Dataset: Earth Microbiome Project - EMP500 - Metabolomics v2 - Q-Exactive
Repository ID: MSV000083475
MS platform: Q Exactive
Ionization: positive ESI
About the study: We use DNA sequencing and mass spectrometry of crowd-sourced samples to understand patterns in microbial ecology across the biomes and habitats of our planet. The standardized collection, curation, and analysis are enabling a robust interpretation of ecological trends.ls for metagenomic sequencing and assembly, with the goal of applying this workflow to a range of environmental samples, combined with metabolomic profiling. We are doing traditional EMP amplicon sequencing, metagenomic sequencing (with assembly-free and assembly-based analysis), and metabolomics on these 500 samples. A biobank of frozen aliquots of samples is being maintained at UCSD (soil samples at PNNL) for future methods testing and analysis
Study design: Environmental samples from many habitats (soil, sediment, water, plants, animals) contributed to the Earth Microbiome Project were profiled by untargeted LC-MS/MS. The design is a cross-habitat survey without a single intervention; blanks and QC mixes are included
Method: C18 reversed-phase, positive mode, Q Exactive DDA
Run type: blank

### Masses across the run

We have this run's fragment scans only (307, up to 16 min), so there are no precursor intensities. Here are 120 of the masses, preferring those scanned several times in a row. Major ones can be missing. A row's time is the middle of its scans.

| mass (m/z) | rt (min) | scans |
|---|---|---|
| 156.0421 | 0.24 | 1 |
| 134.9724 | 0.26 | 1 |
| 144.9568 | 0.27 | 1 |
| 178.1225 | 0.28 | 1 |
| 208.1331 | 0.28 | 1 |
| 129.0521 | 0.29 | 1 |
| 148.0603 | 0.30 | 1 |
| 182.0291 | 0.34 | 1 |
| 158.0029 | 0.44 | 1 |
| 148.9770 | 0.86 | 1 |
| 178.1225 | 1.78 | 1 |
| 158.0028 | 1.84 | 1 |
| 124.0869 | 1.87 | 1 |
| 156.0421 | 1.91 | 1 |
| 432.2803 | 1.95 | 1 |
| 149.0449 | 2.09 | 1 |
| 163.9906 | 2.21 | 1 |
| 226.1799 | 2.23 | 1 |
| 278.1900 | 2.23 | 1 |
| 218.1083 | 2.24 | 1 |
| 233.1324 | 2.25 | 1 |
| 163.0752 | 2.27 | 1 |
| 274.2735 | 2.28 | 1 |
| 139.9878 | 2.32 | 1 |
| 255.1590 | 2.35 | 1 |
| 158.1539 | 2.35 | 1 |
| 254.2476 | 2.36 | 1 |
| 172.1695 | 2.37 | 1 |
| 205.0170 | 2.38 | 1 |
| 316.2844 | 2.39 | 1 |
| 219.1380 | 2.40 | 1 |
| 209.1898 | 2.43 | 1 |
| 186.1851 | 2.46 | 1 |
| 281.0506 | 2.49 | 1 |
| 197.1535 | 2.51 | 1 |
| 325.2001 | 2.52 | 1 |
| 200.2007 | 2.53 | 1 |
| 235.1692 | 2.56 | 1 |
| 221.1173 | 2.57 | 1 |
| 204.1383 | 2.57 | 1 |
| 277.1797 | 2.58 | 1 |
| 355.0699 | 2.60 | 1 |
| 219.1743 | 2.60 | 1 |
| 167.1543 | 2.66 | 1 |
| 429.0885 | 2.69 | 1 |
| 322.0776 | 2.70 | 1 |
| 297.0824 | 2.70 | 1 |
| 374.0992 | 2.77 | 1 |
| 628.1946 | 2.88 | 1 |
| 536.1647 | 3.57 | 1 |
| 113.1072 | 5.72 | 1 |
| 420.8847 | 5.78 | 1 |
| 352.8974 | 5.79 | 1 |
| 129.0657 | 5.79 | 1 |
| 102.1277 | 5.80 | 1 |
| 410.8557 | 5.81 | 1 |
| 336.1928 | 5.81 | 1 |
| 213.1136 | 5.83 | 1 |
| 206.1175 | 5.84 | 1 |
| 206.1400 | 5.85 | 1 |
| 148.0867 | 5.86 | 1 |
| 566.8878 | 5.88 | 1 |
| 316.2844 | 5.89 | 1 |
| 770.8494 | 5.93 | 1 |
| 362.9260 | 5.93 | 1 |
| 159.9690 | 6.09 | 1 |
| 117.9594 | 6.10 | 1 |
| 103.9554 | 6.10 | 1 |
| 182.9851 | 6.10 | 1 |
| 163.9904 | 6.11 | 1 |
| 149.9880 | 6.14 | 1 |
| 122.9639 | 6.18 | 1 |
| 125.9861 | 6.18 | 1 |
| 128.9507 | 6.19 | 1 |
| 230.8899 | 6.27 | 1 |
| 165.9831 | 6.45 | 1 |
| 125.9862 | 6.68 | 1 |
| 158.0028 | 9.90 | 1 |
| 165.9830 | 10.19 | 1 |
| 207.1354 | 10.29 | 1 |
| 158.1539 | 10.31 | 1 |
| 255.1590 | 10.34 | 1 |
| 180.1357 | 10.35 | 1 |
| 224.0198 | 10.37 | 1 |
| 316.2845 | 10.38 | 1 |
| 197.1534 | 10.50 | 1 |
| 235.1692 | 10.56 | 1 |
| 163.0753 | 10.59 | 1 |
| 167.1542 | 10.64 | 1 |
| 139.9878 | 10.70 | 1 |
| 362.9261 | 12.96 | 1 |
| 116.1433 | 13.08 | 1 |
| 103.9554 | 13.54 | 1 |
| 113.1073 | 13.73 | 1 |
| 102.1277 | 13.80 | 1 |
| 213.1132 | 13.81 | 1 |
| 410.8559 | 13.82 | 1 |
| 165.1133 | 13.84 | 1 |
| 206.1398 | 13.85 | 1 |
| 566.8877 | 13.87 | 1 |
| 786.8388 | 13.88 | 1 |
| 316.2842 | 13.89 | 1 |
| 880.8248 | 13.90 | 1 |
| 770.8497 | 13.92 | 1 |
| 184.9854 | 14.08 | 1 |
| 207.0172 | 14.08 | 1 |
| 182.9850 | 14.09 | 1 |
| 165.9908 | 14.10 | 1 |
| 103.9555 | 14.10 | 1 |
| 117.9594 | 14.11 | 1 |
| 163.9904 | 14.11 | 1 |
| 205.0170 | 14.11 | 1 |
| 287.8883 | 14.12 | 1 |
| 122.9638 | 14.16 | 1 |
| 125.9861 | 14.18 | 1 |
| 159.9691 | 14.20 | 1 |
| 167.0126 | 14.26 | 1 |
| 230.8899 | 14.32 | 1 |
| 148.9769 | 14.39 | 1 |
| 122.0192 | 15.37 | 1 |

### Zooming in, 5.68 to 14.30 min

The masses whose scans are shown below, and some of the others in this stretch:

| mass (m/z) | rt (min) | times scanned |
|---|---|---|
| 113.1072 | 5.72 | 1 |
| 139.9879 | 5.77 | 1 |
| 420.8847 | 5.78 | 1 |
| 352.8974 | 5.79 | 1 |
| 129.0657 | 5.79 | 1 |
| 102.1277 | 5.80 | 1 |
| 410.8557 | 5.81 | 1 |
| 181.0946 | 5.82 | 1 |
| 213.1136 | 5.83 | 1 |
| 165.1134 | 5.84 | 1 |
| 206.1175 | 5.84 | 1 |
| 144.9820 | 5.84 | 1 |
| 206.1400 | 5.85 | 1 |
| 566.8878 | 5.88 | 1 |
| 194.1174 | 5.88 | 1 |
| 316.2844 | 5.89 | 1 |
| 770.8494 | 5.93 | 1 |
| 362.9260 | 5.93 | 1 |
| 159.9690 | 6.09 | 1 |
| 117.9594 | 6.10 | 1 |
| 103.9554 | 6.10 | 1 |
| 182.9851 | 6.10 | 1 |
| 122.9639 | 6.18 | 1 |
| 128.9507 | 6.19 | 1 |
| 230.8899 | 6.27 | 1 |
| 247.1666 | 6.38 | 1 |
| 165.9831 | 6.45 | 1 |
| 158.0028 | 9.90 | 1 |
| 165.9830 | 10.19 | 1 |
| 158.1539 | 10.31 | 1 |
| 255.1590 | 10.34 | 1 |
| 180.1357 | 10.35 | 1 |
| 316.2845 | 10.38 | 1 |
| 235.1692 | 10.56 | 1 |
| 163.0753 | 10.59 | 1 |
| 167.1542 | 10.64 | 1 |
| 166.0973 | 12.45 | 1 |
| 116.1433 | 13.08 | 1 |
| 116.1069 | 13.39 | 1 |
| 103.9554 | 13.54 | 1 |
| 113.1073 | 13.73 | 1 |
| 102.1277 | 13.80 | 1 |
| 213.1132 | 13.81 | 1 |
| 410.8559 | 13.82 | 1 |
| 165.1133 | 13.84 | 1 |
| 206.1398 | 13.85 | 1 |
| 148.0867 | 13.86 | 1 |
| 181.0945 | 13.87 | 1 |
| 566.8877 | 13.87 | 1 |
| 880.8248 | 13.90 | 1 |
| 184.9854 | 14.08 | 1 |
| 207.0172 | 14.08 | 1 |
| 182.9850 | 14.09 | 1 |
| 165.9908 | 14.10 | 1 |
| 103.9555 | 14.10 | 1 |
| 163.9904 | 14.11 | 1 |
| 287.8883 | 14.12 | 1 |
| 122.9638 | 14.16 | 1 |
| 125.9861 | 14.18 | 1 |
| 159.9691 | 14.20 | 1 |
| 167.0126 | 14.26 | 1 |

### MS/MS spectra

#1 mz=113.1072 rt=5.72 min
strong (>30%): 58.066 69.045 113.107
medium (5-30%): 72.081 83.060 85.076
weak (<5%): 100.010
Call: Likely formula C6H12N2 ([M+H]+, ion C6H13N2+). Class: Organonitrogen compounds.
Ranked candidates for C6H13N2 [M]+: cyanomethyl-ethyl-dimethylazanium, CC[N+](C)(C)CC#N 0.15; something else 0.85
Peak formulas, by exact mass: 58.066: C3H8N+ loss of C3H5N; 69.045: C3H5N2+ loss of C3H8; 72.081: C4H10N+ loss of C2H3N; 83.060: C4H7N2+ loss of C2H6; 85.076: C4H9N2+ loss of C2H4; 113.107: precursor

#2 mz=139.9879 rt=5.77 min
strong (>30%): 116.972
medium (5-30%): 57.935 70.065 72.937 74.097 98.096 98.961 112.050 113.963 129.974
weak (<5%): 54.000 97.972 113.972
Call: Reads as inorganic or metal-containing ion.

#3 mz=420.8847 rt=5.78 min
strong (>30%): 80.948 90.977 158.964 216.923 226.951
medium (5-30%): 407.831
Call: Reads as inorganic or metal-containing ion.

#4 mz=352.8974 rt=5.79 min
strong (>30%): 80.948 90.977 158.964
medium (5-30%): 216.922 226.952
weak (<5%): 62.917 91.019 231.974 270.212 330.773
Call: Reads as inorganic or metal-containing ion.

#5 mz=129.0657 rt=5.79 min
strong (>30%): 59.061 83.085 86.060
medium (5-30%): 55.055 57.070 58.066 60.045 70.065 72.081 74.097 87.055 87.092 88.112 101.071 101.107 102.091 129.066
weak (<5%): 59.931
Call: Ion formula C5H9N2O2+; adduct and structure open.
Peak formulas, by exact mass: 55.055: C4H7+ loss of CH2N2O2; 57.070: C4H9+ loss of CN2O2; 58.066: C3H8N+ loss of C2HNO2; 59.061: C2H7N2+ loss of C3H2O2; 60.045: C2H6NO+ loss of C3H3NO; 70.065: C4H8N+ loss of CHNO2; 86.060: C4H8NO+ loss of HNCO; 87.055: C3H7N2O+ loss of C2H2O; 101.071: C4H9N2O+ loss of CO; 129.066: precursor

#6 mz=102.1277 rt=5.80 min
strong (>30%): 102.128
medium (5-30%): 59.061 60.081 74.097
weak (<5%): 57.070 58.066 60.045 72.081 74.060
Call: Ion formula C6H16N+; adduct and structure open. Class: Organonitrogen compounds.
Peak formulas, by exact mass: 57.070: C4H9+ loss of C2H7N; 58.066: C3H8N+ loss of C3H8; 60.081: C3H10N+ loss of C3H6; 72.081: C4H10N+ loss of C2H6; 74.097: C4H12N+ loss of C2H4; 102.128: precursor

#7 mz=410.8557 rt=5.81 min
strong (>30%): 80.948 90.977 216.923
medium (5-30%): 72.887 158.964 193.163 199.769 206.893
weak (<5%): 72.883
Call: Reads as inorganic or metal-containing ion.

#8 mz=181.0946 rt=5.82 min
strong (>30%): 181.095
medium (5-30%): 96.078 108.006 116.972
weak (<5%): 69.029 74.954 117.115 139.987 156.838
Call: Likely formula C7H14N2O2 ([M+Na]+, ion C7H14N2NaO2+). This scan alone may not settle the call.
Ranked candidates for C7H14N2O2 [M+Na]+: N-(diethylcarbamoyl)acetamide, CCN(CC)C(=O)NC(C)=O 0.13; something else 0.87
Peak formulas, by exact mass: 96.078: C4H11NNa+ loss of C3H3NO2; 108.006: C3H3NNaO2+ loss of C4H11N; 181.095: precursor

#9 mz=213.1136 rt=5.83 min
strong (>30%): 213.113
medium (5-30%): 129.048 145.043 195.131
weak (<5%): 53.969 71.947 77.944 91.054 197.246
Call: Best ion formula, uncertain: C12H13N4+. Another ion of the same compound would help confirm this.

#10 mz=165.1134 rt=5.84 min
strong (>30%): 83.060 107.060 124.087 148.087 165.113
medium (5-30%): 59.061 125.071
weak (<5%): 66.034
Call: Ion formula C8H13N4+; adduct and structure open.
Peak formulas, by exact mass: 59.061: C2H7N2+ loss of C6H6N2; 66.034: C4H4N+ loss of C4H9N3; 83.060: C4H7N2+ loss of C4H6N2; 107.060: C6H7N2+ loss of C2H6N2; 124.087: C6H10N3+ loss of C2H3N; 148.087: C8H10N3+ loss of NH3; 165.113: precursor

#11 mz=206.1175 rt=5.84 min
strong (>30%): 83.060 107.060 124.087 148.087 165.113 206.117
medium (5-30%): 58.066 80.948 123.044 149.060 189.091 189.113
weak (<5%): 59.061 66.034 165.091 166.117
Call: Best ion formula, uncertain: C12H16NO2+. The call may need more than this one scan.

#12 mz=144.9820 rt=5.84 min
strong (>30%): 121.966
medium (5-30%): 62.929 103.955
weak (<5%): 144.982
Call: Reads as inorganic or metal-containing ion.

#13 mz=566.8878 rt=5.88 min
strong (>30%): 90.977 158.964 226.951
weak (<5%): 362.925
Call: Reads as salt cluster ion.

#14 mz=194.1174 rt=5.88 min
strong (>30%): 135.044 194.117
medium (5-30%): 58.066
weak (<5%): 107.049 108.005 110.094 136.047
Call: [M]+ of C11H16NO2; a weak lead is (4-carboxyphenyl)methyl-trimethylazanium, C[N+](C)(C)Cc1ccc(C(=O)O)cc1 or something close to it.
Ranked candidates for C11H16NO2 [M]+: (4-carboxyphenyl)methyl-trimethylazanium, C[N+](C)(C)Cc1ccc(C(=O)O)cc1 0.35; (3-carboxyphenyl)methyl-trimethylazanium, C[N+](C)(C)Cc1cccc(C(=O)O)c1 0.06; something else 0.59
Peak formulas, by exact mass: 58.066: C3H8N+ loss of C8H8O2; 107.049: C7H7O+ loss of C4H9NO; 135.044: C8H7O2+ loss of C3H9N; 194.117: precursor

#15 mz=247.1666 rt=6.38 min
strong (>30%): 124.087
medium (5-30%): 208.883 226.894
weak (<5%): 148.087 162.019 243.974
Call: Possibly a dimer of the ion at 124.087. No formula scored well. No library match.

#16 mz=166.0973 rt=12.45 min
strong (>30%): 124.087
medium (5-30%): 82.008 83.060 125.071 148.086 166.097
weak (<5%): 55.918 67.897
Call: Likely formula C8H11N3O ([M+H]+, ion C8H12N3O+). Class: Organonitrogen compounds.
Ranked candidates for C8H11N3O [M+H]+: N-(4,6-dimethylpyrimidin-2-yl)acetamide, CC(=O)Nc1nc(C)cc(C)n1 0.05; N-(2,5-dimethylpyrimidin-4-yl)acetamide, CC(=O)Nc1nc(C)ncc1C (in silico) 0.05; something else 0.90
Peak formulas, by exact mass: 83.060: C4H7N2+ loss of C4H5NO; 124.087: C6H10N3+ loss of C2H2O; 125.071: C6H9N2O+ loss of C2H3N; 148.086: C8H10N3+ loss of H2O; 166.097: precursor

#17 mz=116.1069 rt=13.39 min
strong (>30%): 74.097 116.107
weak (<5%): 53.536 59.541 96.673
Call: Ion formula C6H14NO+; adduct and structure open. This scan alone may not settle the call.
Peak formulas, by exact mass: 74.097: C4H12N+ loss of C2H2O; 116.107: precursor

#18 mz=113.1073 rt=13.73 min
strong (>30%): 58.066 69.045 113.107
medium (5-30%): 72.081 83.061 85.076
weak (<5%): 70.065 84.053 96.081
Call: Likely formula C6H12N2 ([M+H]+, ion C6H13N2+).
Ranked candidates for C6H13N2 [M]+: cyanomethyl-ethyl-dimethylazanium, CC[N+](C)(C)CC#N 0.15; something else 0.85
Peak formulas, by exact mass: 58.066: C3H8N+ loss of C3H5N; 69.045: C3H5N2+ loss of C3H8; 72.081: C4H10N+ loss of C2H3N; 83.061: C4H7N2+ loss of C2H6; 85.076: C4H9N2+ loss of C2H4; 113.107: precursor

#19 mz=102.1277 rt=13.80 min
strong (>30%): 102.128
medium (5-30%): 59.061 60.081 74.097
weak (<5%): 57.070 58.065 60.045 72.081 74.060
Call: Ion formula C6H16N+; adduct and structure open. Class: Organonitrogen compounds.
Peak formulas, by exact mass: 57.070: C4H9+ loss of C2H7N; 58.065: C3H8N+ loss of C3H8; 60.081: C3H10N+ loss of C3H6; 72.081: C4H10N+ loss of C2H6; 74.097: C4H12N+ loss of C2H4; 102.128: precursor

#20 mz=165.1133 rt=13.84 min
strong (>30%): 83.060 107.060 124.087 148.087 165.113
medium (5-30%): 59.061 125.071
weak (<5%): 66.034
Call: Ion formula C8H13N4+; adduct and structure open.
Peak formulas, by exact mass: 59.061: C2H7N2+ loss of C6H6N2; 66.034: C4H4N+ loss of C4H9N3; 83.060: C4H7N2+ loss of C4H6N2; 107.060: C6H7N2+ loss of C2H6N2; 124.087: C6H10N3+ loss of C2H3N; 148.087: C8H10N3+ loss of NH3; 165.113: precursor

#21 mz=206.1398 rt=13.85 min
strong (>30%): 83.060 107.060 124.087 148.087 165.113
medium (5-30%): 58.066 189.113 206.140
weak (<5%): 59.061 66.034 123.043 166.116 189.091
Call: Ion formula C10H16N5+; adduct and structure open.
Peak formulas, by exact mass: 58.066: C3H8N+ loss of C7H8N4; 66.034: C4H4N+ loss of C6H12N4; 83.060: C4H7N2+ loss of C6H9N3; 107.060: C6H7N2+ loss of C4H9N3; 124.087: C6H10N3+ loss of C4H6N2; 148.087: C8H10N3+ loss of C2H6N2; 165.113: C8H13N4+ loss of C2H3N; 189.113: C10H13N4+ loss of NH3; 206.140: precursor

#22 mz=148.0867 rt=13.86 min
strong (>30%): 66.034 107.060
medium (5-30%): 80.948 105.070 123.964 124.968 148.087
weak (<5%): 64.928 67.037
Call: Ion formula C8H10N3+; adduct and structure open.
Peak formulas, by exact mass: 66.034: C4H4N+ loss of C4H6N2; 107.060: C6H7N2+ loss of C2H3N; 148.087: precursor

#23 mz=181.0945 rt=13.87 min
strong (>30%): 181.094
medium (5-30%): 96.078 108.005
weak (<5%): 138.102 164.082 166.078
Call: Likely formula C7H14N2O2 ([M+Na]+, ion C7H14N2NaO2+).
Peak formulas, by exact mass: 96.078: C4H11NNa+ loss of C3H3NO2; 108.005: C3H3NNaO2+ loss of C4H11N; 181.094: precursor

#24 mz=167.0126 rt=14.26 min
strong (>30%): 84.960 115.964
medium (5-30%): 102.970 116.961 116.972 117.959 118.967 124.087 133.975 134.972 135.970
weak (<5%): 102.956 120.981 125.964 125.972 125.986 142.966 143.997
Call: Reads as inorganic or metal-containing ion.

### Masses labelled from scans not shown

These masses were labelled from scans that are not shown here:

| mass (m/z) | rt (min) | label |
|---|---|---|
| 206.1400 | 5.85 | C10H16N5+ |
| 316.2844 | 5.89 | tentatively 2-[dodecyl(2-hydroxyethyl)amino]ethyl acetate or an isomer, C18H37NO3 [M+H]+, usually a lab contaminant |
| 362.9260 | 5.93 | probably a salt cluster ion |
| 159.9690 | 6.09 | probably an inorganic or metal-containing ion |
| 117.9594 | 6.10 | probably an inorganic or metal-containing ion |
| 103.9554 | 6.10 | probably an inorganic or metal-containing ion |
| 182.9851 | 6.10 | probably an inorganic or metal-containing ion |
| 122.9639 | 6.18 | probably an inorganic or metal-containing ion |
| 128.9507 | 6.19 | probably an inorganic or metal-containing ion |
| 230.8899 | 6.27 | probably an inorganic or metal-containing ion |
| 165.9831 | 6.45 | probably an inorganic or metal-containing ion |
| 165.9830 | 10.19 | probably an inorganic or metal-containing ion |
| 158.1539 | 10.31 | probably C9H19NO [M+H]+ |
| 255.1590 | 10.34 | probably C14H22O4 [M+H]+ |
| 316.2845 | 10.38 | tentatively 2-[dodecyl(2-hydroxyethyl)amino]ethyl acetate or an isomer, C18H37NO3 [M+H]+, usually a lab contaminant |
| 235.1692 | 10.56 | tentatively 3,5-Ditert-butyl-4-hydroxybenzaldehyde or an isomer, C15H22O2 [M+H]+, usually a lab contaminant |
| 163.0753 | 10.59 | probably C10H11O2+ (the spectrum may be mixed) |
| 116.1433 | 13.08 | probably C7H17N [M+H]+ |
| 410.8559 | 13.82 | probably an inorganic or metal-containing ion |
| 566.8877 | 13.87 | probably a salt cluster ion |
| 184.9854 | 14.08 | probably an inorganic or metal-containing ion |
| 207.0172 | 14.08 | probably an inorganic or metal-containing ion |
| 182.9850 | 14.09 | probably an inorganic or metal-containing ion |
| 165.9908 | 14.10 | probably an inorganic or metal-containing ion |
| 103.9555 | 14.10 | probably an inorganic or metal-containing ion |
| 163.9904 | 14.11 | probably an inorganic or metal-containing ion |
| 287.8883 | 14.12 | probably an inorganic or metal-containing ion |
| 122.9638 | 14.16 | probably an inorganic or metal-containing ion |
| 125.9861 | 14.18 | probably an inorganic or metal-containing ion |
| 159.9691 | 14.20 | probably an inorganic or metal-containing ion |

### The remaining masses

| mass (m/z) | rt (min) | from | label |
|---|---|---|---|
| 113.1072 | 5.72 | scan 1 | probably C6H12N2 [M+H]+ |
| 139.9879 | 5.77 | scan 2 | probably an inorganic or metal-containing ion |
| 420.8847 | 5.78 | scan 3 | probably an inorganic or metal-containing ion |
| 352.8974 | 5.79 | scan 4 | probably an inorganic or metal-containing ion |
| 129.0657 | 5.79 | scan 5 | C5H9N2O2+ |
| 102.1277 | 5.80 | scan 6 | C6H16N+ |
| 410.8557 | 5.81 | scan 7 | probably an inorganic or metal-containing ion |
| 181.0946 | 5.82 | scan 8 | probably C7H14N2O2 [M+Na]+ |
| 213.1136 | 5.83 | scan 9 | tentatively C12H13N4+ |
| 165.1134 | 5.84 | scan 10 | C8H13N4+ |
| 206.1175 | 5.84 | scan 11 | tentatively C12H16NO2+ |
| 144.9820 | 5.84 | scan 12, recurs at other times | probably an inorganic or metal-containing ion (perhaps background, or a peak's tail) |
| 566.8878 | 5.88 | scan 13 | probably a salt cluster ion |
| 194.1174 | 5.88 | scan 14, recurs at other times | tentatively (4-carboxyphenyl)methyl-trimethylazanium or an isomer, C11H16NO2 [M]+, usually a lab contaminant (perhaps background, or a peak's tail) |
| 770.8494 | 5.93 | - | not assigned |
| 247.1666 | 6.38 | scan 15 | not assigned |
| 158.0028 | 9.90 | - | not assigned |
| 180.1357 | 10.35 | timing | probably [M+Na]+ of the molecule that gives 158.1539 (C9H19NO) |
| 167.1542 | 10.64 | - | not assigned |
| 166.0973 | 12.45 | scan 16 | probably C8H11N3O [M+H]+ |
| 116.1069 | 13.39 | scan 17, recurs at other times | probably C6H14NO+ (perhaps background, or a peak's tail) |
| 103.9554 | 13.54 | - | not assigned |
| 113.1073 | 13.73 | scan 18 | probably C6H12N2 [M+H]+ |
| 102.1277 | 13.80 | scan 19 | C6H16N+ |
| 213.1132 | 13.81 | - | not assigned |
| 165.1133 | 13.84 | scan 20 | C8H13N4+ |
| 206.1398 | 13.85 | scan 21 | C10H16N5+ |
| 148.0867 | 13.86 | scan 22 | C8H10N3+ |
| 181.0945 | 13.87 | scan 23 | probably C7H14N2O2 [M+Na]+ |
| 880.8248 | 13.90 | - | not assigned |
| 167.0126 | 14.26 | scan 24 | probably an inorganic or metal-containing ion |

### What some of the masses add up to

- At 10.31 min, 2 masses probably come from one molecule, C9H19NO: 158.1539 [M+H]+ and 180.1357 [M+Na]+.